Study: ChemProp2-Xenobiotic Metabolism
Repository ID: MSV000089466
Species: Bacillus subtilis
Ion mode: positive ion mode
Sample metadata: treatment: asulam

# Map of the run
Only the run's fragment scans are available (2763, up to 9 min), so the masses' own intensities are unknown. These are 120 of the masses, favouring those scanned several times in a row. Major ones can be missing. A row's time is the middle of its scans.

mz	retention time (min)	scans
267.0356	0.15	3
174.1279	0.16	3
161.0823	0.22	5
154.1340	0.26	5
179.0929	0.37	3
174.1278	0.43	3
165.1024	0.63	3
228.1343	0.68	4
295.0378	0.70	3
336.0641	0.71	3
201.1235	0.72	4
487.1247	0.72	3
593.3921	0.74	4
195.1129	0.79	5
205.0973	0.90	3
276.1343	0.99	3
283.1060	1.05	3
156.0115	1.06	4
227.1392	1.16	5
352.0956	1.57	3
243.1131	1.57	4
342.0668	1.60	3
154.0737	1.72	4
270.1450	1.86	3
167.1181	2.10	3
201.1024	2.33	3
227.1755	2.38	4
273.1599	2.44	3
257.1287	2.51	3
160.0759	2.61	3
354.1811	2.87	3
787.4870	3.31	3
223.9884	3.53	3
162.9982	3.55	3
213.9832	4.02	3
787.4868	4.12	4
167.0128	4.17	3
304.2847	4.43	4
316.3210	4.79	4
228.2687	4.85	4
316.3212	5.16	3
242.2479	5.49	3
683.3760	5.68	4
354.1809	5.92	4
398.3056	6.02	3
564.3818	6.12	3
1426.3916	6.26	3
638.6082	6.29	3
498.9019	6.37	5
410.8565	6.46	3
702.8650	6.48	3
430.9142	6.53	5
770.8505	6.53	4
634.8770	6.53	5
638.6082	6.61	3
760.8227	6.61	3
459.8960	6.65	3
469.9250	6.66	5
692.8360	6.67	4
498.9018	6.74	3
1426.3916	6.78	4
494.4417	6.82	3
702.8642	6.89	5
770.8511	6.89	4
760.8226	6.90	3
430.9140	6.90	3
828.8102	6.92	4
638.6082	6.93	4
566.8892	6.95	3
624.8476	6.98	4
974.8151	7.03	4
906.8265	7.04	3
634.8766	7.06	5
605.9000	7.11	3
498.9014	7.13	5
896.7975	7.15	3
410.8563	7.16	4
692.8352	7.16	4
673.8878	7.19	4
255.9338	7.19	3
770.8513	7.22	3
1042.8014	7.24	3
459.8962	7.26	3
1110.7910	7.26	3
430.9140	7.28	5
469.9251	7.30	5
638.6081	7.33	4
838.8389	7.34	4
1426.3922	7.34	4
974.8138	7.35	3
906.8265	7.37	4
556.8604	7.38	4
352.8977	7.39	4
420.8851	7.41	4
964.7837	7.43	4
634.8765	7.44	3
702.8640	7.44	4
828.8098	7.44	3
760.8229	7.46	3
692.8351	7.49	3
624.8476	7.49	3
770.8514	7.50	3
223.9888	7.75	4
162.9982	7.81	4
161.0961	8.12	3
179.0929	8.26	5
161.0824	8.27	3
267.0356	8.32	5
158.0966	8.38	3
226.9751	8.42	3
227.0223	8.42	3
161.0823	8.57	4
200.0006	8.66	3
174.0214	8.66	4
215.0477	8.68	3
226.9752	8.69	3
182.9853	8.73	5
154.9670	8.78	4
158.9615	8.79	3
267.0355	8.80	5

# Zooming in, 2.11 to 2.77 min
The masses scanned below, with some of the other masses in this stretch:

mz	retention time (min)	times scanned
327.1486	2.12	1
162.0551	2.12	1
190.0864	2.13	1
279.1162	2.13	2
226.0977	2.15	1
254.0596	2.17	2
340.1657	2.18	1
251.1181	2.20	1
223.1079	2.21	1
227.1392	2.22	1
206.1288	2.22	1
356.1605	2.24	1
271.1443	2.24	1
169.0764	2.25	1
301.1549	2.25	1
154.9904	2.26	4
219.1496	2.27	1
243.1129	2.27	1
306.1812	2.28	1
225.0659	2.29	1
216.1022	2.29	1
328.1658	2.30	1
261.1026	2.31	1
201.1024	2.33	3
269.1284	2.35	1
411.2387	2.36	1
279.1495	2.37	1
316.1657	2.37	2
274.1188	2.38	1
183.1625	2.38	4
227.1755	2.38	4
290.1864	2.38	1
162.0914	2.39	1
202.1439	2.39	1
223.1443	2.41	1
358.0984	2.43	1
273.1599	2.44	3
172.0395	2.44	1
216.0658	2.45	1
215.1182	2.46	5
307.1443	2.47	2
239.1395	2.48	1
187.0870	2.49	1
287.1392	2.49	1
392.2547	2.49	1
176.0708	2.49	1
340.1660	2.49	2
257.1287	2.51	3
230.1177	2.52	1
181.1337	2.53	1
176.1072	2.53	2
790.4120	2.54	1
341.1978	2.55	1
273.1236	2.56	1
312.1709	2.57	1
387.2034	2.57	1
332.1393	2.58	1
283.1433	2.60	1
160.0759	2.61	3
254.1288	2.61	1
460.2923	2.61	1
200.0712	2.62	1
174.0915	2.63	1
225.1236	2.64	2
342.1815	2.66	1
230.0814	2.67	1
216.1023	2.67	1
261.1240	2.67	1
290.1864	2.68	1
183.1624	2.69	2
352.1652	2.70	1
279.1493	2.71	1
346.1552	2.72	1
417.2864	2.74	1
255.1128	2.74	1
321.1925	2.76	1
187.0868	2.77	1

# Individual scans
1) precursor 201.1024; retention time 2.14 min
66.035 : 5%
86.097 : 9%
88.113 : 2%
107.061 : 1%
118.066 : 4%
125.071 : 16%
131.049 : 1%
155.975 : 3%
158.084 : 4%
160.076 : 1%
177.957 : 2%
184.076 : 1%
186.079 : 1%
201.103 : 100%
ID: C12H13N2O+; most likely C12H12N2O as [M+H]+. No structure assigned.
Peaks:
  m/z 66.035 C4H4N+
  m/z 107.061 C6H7N2+ loss of C6H6O
  m/z 118.066 C8H8N+ loss of C4H5NO
  m/z 125.071 C6H9N2O+ loss of C6H4
  m/z 131.049 C9H7O+ loss of C3H6N2
  m/z 158.084 C10H10N2+•
  m/z 160.076 C10H10NO+ loss of C2H3N
  m/z 184.076 C12H10NO+ loss of NH3
  m/z 201.103 C12H13N2O+ (precursor)

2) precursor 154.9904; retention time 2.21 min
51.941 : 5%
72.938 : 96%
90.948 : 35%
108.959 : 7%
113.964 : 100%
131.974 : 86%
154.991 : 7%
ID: Reads as inorganic or metal-containing ion.

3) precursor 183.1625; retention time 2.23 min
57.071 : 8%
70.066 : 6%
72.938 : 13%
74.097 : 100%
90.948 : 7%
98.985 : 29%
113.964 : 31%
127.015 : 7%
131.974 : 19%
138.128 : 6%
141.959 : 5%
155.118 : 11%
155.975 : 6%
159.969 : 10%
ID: Low-mass fragments fit 138.128 C9H16N+.

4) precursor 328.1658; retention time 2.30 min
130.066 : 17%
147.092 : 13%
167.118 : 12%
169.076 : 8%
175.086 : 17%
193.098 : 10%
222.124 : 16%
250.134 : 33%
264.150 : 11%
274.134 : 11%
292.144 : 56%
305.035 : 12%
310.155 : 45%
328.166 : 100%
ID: C18H22N3O3+; most likely C18H21N3O3 as [M+H]+. No structure assigned.
Peaks:
  m/z 130.066 C9H8N+
  m/z 147.092 C9H11N2+
  m/z 167.118 C9H15N2O+
  m/z 169.076 C11H9N2+
  m/z 175.086 C10H11N2O+
  m/z 193.098 C10H13N2O2+
  m/z 222.124 C11H16N3O2+
  m/z 250.134 C16H16N3+ loss of C2H6O3
  m/z 264.150 C17H18N3+ loss of CH2O2 + H2O
  m/z 274.134 C18H16N3+ loss of 3 H2O
  m/z 292.144 C18H18N3O+ loss of 2 H2O
  m/z 310.155 C18H20N3O2+ loss of H2O
  m/z 328.166 C18H22N3O3+ (precursor)

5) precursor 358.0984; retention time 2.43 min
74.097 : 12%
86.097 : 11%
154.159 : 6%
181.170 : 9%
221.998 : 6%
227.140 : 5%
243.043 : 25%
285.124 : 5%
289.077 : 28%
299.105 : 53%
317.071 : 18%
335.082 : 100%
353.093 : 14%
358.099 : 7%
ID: Low-mass fragments fit 154.159 C10H20N+.

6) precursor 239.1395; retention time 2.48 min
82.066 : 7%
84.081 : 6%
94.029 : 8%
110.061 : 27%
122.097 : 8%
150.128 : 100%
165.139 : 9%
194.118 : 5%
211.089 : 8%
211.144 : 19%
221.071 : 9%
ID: Best ion formula, uncertain: C12H19N2O3+.
Peaks:
  m/z 82.066 C5H8N+
  m/z 84.081 C5H10N+
  m/z 94.029 C5H4NO+
  m/z 110.061 C6H8NO+
  m/z 122.097 C8H12N+
  m/z 150.128 C10H16N+ loss of C2H3NO3
  m/z 165.139 C10H17N2+ loss of C2H2O3
  m/z 194.118 C11H16NO2+ loss of CH3NO
  m/z 211.144 C11H19N2O2+ loss of CO

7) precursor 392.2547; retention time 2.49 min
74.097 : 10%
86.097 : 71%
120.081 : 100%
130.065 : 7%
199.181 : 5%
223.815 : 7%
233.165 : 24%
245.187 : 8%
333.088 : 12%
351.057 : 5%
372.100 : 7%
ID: Tentatively Phe-Leu-Leu, CC(C)CC(NC(=O)C(CC(C)C)NC(=O)C(N)Cc1ccccc1)C(=O)O or a related isomer (C21H33N3O4, [M+H]+). Class: Polypeptides.
Peaks:
  m/z 74.097 C4H12N+
  m/z 86.097 C5H12N+
  m/z 120.081 C8H10N+
  m/z 130.065 C9H8N+
  m/z 199.181 C11H23N2O+
  m/z 233.165 C14H21N2O+
  m/z 245.187 C12H25N2O3+

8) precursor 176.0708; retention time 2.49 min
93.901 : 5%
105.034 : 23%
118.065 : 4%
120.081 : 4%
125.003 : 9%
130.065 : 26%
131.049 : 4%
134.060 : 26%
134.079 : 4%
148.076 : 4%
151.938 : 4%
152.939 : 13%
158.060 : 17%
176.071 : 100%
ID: C10H10NO2+; most likely C10H9NO2 as [M+H]+. No structure assigned.
Peaks:
  m/z 105.034 C7H5O+ loss of C3H5NO
  m/z 118.065 C8H8N+ loss of C2H2O2
  m/z 120.081 C8H10N+ loss of C2O2
  m/z 130.065 C9H8N+ loss of CH2O2
  m/z 131.049 C9H7O+ loss of CH3NO
  m/z 134.060 C8H8NO+ loss of C2H2O
  m/z 148.076 C9H10NO+ loss of CO
  m/z 158.060 C10H8NO+ loss of H2O
  m/z 176.071 C10H10NO2+ (precursor)

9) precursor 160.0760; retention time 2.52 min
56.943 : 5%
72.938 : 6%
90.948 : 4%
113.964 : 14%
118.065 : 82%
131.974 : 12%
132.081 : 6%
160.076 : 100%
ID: C10H10NO+; most likely C10H9NO as [M+H]+. No structure assigned. Class: Indoles and derivatives.
Candidates for C10H9NO [M+H]+, with the chance of each:
  3-Acetylindole, CC(=O)c1c[nH]c2ccccc12 15%
  Indole-3-acetaldehyde, O=CCc1c[nH]c2ccccc12 7%
  something else 78%
Peaks:
  m/z 118.065 C8H8N+ loss of C2H2O
  m/z 132.081 C9H10N+ loss of CO
  m/z 160.076 C10H10NO+ (precursor)

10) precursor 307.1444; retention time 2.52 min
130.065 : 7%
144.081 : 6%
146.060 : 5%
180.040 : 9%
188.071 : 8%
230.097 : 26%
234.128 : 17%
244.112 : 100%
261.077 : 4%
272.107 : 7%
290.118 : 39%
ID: Likely O=C(O)C1Cc2c([nH]c3ccccc23)C(Cc2ccccc2)N1 (C19H18N2O2, [M+H]+).
Candidates for C19H18N2O2 [M+H]+, with the chance of each:
  O=C(O)C1Cc2c([nH]c3ccccc23)C(Cc2ccccc2)N1 70%
  something else 30%
Peaks:
  m/z 130.065 C9H8N+ indolylmethyl (quinolinium)
  m/z 144.081 C10H10N+
  m/z 146.060 C9H8NO+
  m/z 188.071 C11H10NO2+
  m/z 230.097 C17H12N+ loss of C2H7NO2
  m/z 234.128 C17H16N+ loss of C2H3NO2
  m/z 244.112 C18H14N+ loss of CH5NO2
  m/z 272.107 C19H14NO+ loss of H2O + NH3
  m/z 290.118 C19H16NO2+ loss of NH3

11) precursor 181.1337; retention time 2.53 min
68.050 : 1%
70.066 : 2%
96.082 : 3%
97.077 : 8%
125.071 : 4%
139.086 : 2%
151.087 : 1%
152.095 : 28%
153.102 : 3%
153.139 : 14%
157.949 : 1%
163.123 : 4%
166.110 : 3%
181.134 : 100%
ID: Ion formula C10H17N2O+; adduct and structure open.
Peaks:
  m/z 68.050 C4H6N+
  m/z 70.066 C4H8N+
  m/z 96.082 C6H10N+ loss of C4H7NO
  m/z 97.077 C5H9N2+ loss of C5H8O
  m/z 125.071 C6H9N2O+ loss of C4H8
  m/z 139.086 C7H11N2O+ loss of C3H6
  m/z 151.087 C8H11N2O+ loss of C2H6
  m/z 152.095 C8H12N2O+•
  m/z 153.102 C8H13N2O+ loss of C2H4
  m/z 153.139 C9H17N2+ loss of CO
  m/z 163.123 C10H15N2+ loss of H2O
  m/z 181.134 C10H17N2O+ (precursor)

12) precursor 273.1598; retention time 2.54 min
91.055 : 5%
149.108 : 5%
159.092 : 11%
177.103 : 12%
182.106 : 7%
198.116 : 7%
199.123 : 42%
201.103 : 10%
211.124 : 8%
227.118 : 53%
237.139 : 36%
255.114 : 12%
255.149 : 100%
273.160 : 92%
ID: C16H21N2O2+; most likely C16H20N2O2 as [M+H]+. No structure assigned.
Peaks:
  m/z 91.055 C7H7+
  m/z 149.108 C9H13N2+
  m/z 159.092 C10H11N2+
  m/z 177.103 C10H13N2O+ loss of C6H8O
  m/z 199.123 C13H15N2+ loss of C3H6O2
  m/z 201.103 C12H13N2O+ loss of C4H8O
  m/z 211.124 C14H15N2+ loss of C2H6O2
  m/z 227.118 C14H15N2O+ loss of C2H6O
  m/z 237.139 C16H17N2+ loss of 2 H2O
  m/z 255.149 C16H19N2O+ loss of H2O
  m/z 273.160 C16H21N2O2+ (precursor)

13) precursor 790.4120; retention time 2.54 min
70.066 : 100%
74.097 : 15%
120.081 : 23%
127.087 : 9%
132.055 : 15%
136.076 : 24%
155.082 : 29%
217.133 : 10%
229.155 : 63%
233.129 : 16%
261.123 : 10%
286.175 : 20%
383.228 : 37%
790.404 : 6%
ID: Tentatively CCC(C)C(NC(=O)C1CCCN1C(=O)CNC(=O)C1CCCN1C(=O)C(Cc1ccccc1)NC(=O)C1CCCN1C(=O)C(N)Cc1ccc(O)cc1)C(=O)O or a related isomer (C41H55N7O9, [M+H]+).
Peaks:
  m/z 70.066 C4H8N+
  m/z 74.097 C4H12N+
  m/z 120.081 C8H10N+
  m/z 127.087 C6H11N2O+
  m/z 132.055 C7H6N3+
  m/z 136.076 C8H10NO+
  m/z 155.082 C7H11N2O2+
  m/z 217.133 C13H17N2O+
  m/z 229.155 C11H21N2O3+
  m/z 233.129 C13H17N2O2+
  m/z 261.123 C14H17N2O3+
  m/z 286.175 C11H22N6O3+•
  m/z 383.228 C17H35O9+

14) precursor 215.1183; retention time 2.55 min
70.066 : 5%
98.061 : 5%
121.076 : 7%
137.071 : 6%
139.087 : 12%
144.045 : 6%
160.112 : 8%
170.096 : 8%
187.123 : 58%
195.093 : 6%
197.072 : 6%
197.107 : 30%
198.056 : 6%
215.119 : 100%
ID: Ion formula C13H15N2O+; adduct and structure open.
Peaks:
  m/z 70.066 C4H8N+
  m/z 98.061 C5H8NO+
  m/z 121.076 C7H9N2+ loss of C6H6O
  m/z 137.071 C7H9N2O+ loss of C6H6
  m/z 139.087 C7H11N2O+ loss of C6H4
  m/z 144.045 C9H6NO+ loss of C4H9N
  m/z 160.112 C11H14N+ loss of C2HNO
  m/z 170.096 C12H12N+ loss of CH3NO
  m/z 187.123 C12H15N2+ loss of CO
  m/z 197.107 C13H13N2+ loss of H2O
  m/z 215.119 C13H15N2O+ (precursor)

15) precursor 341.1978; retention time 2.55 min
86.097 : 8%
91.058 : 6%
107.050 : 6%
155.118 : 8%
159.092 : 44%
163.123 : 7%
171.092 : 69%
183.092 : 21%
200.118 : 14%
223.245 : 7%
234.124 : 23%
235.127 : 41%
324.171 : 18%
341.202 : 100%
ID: Mass differences fit NH3 to 324.171. Low-mass fragments fit 171.092 C11H11N2+, 159.092 C10H11N2+, 155.118 C8H15N2O+, 107.050 C7H7O+, 86.097 C5H12N+. Possible markers: 159.092 (tryptophan immonium).

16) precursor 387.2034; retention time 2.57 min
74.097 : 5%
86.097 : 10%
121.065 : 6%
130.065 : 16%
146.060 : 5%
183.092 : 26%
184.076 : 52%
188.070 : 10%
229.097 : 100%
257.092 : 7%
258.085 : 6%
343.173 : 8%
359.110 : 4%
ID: Low-mass fragments fit 130.065 C9H8N+, 121.065 C8H9O+. Possible markers: 130.065 (indole methylene). Tentative formulas, best first: C20H27N4O4+, score 0.19.

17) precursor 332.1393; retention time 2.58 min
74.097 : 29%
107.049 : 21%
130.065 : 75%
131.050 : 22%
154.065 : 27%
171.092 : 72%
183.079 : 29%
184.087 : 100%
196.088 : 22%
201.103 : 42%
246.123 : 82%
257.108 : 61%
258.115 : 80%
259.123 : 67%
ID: Mass differences fit C2H5NO2 to 257.108. Tentative formulas, best first: C20H18N3O2+, score 0.70. The first would be C20H17N3O2 as [M+H]+. Under C20H18N3O2+: peaks explained: 259.123 C18H15N2+, 257.108 C18H13N2+, 201.103 C12H13N2O+, 196.088 C12H10N3+, 184.087 C11H10N3+, 171.092 C11H11N2+, 154.065 C11H8N+, 131.050 C9H7O+, 130.065 C9H8N+, 107.049 C7H7O+.

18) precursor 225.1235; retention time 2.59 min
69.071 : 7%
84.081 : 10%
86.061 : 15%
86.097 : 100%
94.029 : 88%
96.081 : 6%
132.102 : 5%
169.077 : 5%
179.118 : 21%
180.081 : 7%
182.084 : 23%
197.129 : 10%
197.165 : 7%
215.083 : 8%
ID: C11H17N2O3+; most likely C11H16N2O3 as [M+H]+. No structure assigned. Class: Carboxylic acids and derivatives.
Candidates for C11H16N2O3 [M+H]+, with the chance of each:
  3-methyl-2-(1H-pyrrole-2-carbonylamino)pentanoic acid, CCC(C)C(NC(=O)c1ccc[nH]1)C(=O)O 18%
  something else 82%
Peaks:
  m/z 69.071 C5H9+
  m/z 84.081 C5H10N+
  m/z 86.061 C4H8NO+
  m/z 86.097 C5H12N+
  m/z 94.029 C5H4NO+
  m/z 96.081 C6H10N+
  m/z 132.102 C6H14NO2+ loss of C5H3NO
  m/z 179.118 C10H15N2O+ loss of CH2O2
  m/z 197.129 C10H17N2O2+ loss of CO

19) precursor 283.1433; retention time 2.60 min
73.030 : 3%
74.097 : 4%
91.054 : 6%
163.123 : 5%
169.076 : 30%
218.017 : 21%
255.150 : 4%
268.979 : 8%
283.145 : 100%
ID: Best ion formula, uncertain: C17H19N2O2+. This scan alone may not settle the call.
Peaks:
  m/z 74.097 C4H12N+
  m/z 91.054 C7H7+
  m/z 163.123 C10H15N2+
  m/z 169.076 C11H9N2+
  m/z 255.150 C16H19N2O+ loss of CO
  m/z 283.145 C17H19N2O2+ (precursor)

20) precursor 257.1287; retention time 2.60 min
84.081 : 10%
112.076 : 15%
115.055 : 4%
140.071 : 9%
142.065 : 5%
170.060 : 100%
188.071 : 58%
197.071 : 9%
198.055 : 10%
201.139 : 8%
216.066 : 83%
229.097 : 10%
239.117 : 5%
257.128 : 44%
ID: Ion formula C15H17N2O2+; adduct and structure open.
Peaks:
  m/z 84.081 C5H10N+
  m/z 112.076 C6H10NO+
  m/z 115.055 C9H7+
  m/z 140.071 C7H10NO2+
  m/z 142.065 C10H8N+
  m/z 170.060 C11H8NO+ loss of C4H9NO
  m/z 188.071 C11H10NO2+ loss of C4H7N
  m/z 197.071 C12H9N2O+ loss of C3H8O
  m/z 198.055 C12H8NO2+ loss of C3H9N
  m/z 201.139 C13H17N2+ loss of C2O2
  m/z 229.097 C13H13N2O2+ loss of C2H4
  m/z 257.128 C15H17N2O2+ (precursor)

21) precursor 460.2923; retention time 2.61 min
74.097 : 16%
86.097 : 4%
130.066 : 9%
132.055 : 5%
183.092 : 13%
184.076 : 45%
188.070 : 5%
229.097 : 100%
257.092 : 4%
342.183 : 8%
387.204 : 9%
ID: Low-mass fragments fit 130.066 C9H8N+, 74.097 C4H12N+.

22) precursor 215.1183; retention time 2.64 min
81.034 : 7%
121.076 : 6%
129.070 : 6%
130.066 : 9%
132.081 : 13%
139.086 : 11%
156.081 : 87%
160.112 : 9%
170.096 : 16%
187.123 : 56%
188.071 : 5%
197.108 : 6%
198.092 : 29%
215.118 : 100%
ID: Ion formula C13H15N2O+; adduct and structure open.
Peaks:
  m/z 81.034 C5H5O+
  m/z 121.076 C7H9N2+ loss of C6H6O
  m/z 129.070 C10H9+ loss of C3H6N2O
  m/z 130.066 C9H8N+ loss of C4H7NO
  m/z 132.081 C9H10N+ loss of C4H5NO
  m/z 139.086 C7H11N2O+ loss of C6H4
  m/z 156.081 C11H10N+ loss of C2H5NO
  m/z 160.112 C11H14N+ loss of C2HNO
  m/z 170.096 C12H12N+ loss of CH3NO
  m/z 187.123 C12H15N2+ loss of CO
  m/z 197.108 C13H13N2+ loss of H2O
  m/z 198.092 C13H12NO+ loss of NH3
  m/z 215.118 C13H15N2O+ (precursor)

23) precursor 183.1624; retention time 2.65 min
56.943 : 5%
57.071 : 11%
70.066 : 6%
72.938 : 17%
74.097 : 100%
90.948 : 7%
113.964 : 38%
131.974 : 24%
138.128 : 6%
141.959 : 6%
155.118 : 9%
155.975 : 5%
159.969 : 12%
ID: Low-mass fragments fit 138.128 C9H16N+.

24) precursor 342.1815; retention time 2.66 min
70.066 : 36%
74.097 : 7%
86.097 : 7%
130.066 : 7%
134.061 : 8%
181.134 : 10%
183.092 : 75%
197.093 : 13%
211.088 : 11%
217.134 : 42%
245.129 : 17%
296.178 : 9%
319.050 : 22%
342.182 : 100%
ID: C19H24N3O3+; most likely C19H23N3O3 as [M+H]+. No structure assigned.
Peaks:
  m/z 70.066 C4H8N+
  m/z 74.097 C4H12N+
  m/z 86.097 C5H12N+
  m/z 130.066 C9H8N+
  m/z 134.061 C8H8NO+
  m/z 181.134 C10H17N2O+
  m/z 183.092 C12H11N2+
  m/z 197.093 C9H13N2O3+
  m/z 211.088 C13H11N2O+
  m/z 217.134 C13H17N2O+
  m/z 245.129 C14H17N2O2+ loss of C5H7NO
  m/z 342.182 C19H24N3O3+ (precursor)

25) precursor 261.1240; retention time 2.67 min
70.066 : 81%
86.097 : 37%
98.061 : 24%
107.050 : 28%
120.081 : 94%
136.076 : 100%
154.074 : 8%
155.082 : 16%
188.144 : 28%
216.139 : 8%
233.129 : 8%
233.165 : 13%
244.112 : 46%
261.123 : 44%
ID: [M+H]+ of C14H16N2O3; probably cyclo(tyrosyl-prolyl), O=C1NC(Cc2ccc(O)cc2)C(=O)N2CCCC12 or a near isomer. Class: Carboxylic acids and derivatives.
Peaks:
  m/z 70.066 C4H8N+
  m/z 86.097 C5H12N+
  m/z 98.061 C5H8NO+
  m/z 107.050 C7H7O+
  m/z 120.081 C8H10N+
  m/z 136.076 C8H10NO+
  m/z 155.082 C7H11N2O2+
  m/z 233.129 C13H17N2O2+ loss of CO
  m/z 261.123 C14H17N2O3+ (precursor)

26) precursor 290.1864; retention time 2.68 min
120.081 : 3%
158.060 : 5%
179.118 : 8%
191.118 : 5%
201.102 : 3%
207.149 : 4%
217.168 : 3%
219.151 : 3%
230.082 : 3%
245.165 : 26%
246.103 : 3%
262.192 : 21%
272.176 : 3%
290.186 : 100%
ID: Ion formula C16H24N3O2+; adduct and structure open.
Peaks:
  m/z 120.081 C8H10N+
  m/z 158.060 C10H8NO+
  m/z 179.118 C10H15N2O+
  m/z 191.118 C11H15N2O+ loss of C5H9NO
  m/z 207.149 C12H19N2O+ loss of C4H5NO
  m/z 245.165 C15H21N2O+ loss of CH3NO
  m/z 262.192 C15H24N3O+ loss of CO
  m/z 272.176 C16H22N3O+ loss of H2O
  m/z 290.186 C16H24N3O2+ (precursor)

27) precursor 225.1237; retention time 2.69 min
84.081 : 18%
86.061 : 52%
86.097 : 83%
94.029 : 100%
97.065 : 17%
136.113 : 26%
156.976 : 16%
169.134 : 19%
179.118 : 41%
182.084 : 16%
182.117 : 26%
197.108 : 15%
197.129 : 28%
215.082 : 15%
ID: C11H17N2O3+; most likely C11H16N2O3 as [M+H]+. No structure assigned. Class: Carboxylic acids and derivatives.
Candidates for C11H16N2O3 [M+H]+, with the chance of each:
  3-methyl-2-(1H-pyrrole-2-carbonylamino)pentanoic acid, CCC(C)C(NC(=O)c1ccc[nH]1)C(=O)O 17%
  something else 83%
Peaks:
  m/z 84.081 C5H10N+
  m/z 86.061 C4H8NO+
  m/z 86.097 C5H12N+
  m/z 94.029 C5H4NO+
  m/z 97.065 C6H9O+
  m/z 136.113 C9H14N+ loss of C2H3NO3
  m/z 169.134 C9H17N2O+ loss of C2O2
  m/z 179.118 C10H15N2O+ loss of CH2O2
  m/z 182.117 C10H16NO2+ loss of HNCO
  m/z 197.129 C10H17N2O2+ loss of CO

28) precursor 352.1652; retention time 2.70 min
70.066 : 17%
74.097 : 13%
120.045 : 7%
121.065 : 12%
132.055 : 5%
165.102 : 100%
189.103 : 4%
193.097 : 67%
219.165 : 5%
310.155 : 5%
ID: Low-mass fragments fit 165.102 C9H13N2O+, 121.065 C8H9O+, 70.066 C4H8N+. Possible markers: 70.066 (proline immonium). Tentative formulas, best first: C20H22N3O3+, score 0.22.

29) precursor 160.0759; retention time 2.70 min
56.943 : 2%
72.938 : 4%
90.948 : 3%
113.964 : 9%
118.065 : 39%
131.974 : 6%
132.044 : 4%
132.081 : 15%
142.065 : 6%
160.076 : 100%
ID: C10H10NO+; most likely C10H9NO as [M+H]+. No structure assigned. Class: Indoles and derivatives.
Candidates for C10H9NO [M+H]+, with the chance of each:
  3-Acetylindole, CC(=O)c1c[nH]c2ccccc12 15%
  Indole-3-acetaldehyde, O=CCc1c[nH]c2ccccc12 7%
  something else 78%
Peaks:
  m/z 118.065 C8H8N+ loss of C2H2O
  m/z 132.044 C8H6NO+ loss of C2H4
  m/z 132.081 C9H10N+ loss of CO
  m/z 142.065 C10H8N+ loss of H2O
  m/z 160.076 C10H10NO+ (precursor)

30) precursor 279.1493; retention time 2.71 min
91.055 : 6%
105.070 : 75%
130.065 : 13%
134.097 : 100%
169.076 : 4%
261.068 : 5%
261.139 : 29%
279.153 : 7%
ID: Likely 1-(1H-indol-3-yl)-2-(2-phenylethylamino)ethanone, O=C(CNCCc1ccccc1)c1c[nH]c2ccccc12 (C18H18N2O, [M+H]+). Class: Indoles and derivatives.
Candidates for C18H18N2O [M+H]+, with the chance of each:
  1-(1H-indol-3-yl)-2-(2-phenylethylamino)ethanone, O=C(CNCCc1ccccc1)c1c[nH]c2ccccc12 75%
  something else 25%
Peaks:
  m/z 91.055 C7H7+ benzyl/tropylium
  m/z 105.070 C8H9+
  m/z 130.065 C9H8N+ indolylmethyl (quinolinium)
  m/z 134.097 C9H12N+
  m/z 169.076 C11H9N2+
  m/z 261.139 C18H17N2+ loss of H2O

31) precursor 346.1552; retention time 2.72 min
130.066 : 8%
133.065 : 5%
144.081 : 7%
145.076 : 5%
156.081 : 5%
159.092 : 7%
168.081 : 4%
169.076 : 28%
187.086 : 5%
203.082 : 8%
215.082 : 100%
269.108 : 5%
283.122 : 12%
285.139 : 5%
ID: Tentatively O=C(O)C1Cc2c([nH]c3ccccc23)C(Cc2c[nH]c3ccccc23)N1 (C21H19N3O2, [M+H]+). Class: Harmala alkaloids.
Candidates for C21H19N3O2 [M+H]+, with the chance of each:
  O=C(O)C1Cc2c([nH]c3ccccc23)C(Cc2c[nH]c3ccccc23)N1 64%
  O=C(O)C1Cc2c([nH]c3ccccc23)C(Cc2cc3ccccc3[nH]2)N1 4%
  something else 32%
Peaks:
  m/z 130.066 C9H8N+
  m/z 133.065 C9H9O+
  m/z 144.081 C10H10N+
  m/z 145.076 C9H9N2+
  m/z 156.081 C11H10N+
  m/z 159.092 C10H11N2+
  m/z 168.081 C12H10N+
  m/z 169.076 C11H9N2+
  m/z 187.086 C11H11N2O+
  m/z 203.082 C11H11N2O2+
  m/z 215.082 C12H11N2O2+
  m/z 269.108 C19H13N2+ loss of C2H7NO2
  m/z 285.139 C20H17N2+ loss of CH3NO2

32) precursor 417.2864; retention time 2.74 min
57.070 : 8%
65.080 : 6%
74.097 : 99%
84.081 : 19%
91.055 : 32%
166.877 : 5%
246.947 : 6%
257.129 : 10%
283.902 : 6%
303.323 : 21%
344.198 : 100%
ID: Tentative formulas, best first: C23H37N4O3+, score 0.58. The first would be C23H36N4O3 as [M+H]+. Under C23H37N4O3+: fragments: 344.198 C19H26N3O3+, 257.129 C15H17N2O2+, 91.055 C7H7+, 84.081 C5H10N+, 74.097 C4H12N+, 57.070 C4H9+.

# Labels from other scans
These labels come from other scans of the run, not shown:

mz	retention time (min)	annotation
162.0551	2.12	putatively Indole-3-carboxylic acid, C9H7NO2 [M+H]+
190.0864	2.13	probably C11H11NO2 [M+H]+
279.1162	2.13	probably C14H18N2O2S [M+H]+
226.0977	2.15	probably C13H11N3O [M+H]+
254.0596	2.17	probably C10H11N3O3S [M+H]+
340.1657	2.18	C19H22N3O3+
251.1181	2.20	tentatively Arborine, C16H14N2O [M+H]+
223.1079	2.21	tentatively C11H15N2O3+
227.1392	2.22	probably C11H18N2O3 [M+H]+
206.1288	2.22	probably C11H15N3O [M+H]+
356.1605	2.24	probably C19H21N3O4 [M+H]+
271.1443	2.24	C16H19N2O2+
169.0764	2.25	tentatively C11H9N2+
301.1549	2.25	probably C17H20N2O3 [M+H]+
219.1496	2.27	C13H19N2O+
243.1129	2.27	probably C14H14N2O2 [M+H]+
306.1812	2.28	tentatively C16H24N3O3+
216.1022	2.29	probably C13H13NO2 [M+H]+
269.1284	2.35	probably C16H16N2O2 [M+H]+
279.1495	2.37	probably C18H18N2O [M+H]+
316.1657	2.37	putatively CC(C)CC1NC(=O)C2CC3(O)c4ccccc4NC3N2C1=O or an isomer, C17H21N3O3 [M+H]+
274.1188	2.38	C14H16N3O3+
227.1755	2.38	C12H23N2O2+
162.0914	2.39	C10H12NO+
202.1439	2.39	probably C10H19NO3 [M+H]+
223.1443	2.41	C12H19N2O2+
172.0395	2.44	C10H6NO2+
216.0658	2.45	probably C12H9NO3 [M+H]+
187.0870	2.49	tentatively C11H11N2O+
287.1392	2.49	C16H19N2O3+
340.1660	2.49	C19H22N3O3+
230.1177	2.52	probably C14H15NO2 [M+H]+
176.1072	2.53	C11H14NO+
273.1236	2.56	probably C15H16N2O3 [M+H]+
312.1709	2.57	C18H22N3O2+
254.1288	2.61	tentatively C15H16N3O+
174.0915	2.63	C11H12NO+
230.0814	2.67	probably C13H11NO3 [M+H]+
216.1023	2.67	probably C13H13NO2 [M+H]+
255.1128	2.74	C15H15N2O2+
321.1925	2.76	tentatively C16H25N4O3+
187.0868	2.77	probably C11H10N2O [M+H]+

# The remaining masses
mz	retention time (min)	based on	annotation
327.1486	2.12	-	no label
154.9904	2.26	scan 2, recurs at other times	probably an inorganic or metal-containing ion (perhaps background, or a peak's tail)
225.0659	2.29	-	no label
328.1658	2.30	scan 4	probably C18H21N3O3 [M+H]+
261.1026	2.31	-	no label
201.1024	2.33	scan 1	probably C12H12N2O [M+H]+
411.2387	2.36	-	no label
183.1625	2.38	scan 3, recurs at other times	no label (perhaps background, or a peak's tail)
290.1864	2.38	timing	probably [M+NH4]+ of the molecule that gives 273.1599 (C16H20N2O2)
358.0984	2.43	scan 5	no label
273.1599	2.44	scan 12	probably C16H20N2O2 [M+H]+
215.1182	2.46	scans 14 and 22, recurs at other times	C13H15N2O+ (perhaps background, or a peak's tail)
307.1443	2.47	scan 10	likely O=C(O)C1Cc2c([nH]c3ccccc23)C(Cc2ccccc2)N1, C19H18N2O2 [M+H]+
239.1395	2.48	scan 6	tentatively C12H19N2O3+
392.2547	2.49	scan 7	tentatively Phe-Leu-Leu or an isomer, C21H33N3O4 [M+H]+
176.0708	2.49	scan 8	probably C10H9NO2 [M+H]+
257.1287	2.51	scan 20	C15H17N2O2+
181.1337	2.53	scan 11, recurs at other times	C10H17N2O+ (perhaps background, or a peak's tail)
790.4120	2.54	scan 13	tentatively CCC(C)C(NC(=O)C1CCCN1C(=O)CNC(=O)C1CCCN1C(=O)C(Cc1ccccc1)NC(=O)C1CCCN1C(=O)C(N)Cc1ccc(O)cc1)C(=O)O or an isomer, C41H55N7O9 [M+H]+
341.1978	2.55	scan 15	no label
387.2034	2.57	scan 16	no label
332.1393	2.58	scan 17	no label
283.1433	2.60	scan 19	tentatively C17H19N2O2+
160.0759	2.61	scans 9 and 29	probably C10H9NO [M+H]+
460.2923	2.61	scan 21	no label
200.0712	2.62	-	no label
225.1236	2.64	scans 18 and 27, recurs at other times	probably C11H16N2O3 [M+H]+ (perhaps background, or a peak's tail)
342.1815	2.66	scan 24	probably C19H23N3O3 [M+H]+
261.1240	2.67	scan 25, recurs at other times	likely cyclo(tyrosyl-prolyl) or an isomer, C14H16N2O3 [M+H]+ (perhaps background, or a peak's tail)
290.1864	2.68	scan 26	C16H24N3O2+
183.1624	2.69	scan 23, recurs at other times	no label (perhaps background, or a peak's tail)
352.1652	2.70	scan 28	no label
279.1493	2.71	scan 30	likely 1-(1H-indol-3-yl)-2-(2-phenylethylamino)ethanone, C18H18N2O [M+H]+
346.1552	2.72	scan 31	tentatively O=C(O)C1Cc2c([nH]c3ccccc23)C(Cc2c[nH]c3ccccc23)N1, C21H19N3O2 [M+H]+
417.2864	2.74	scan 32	no label

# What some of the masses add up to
- At 2.44 min, 2 masses probably come from one molecule, C16H20N2O2: 273.1599 [M+H]+ and 290.1864 [M+NH4]+.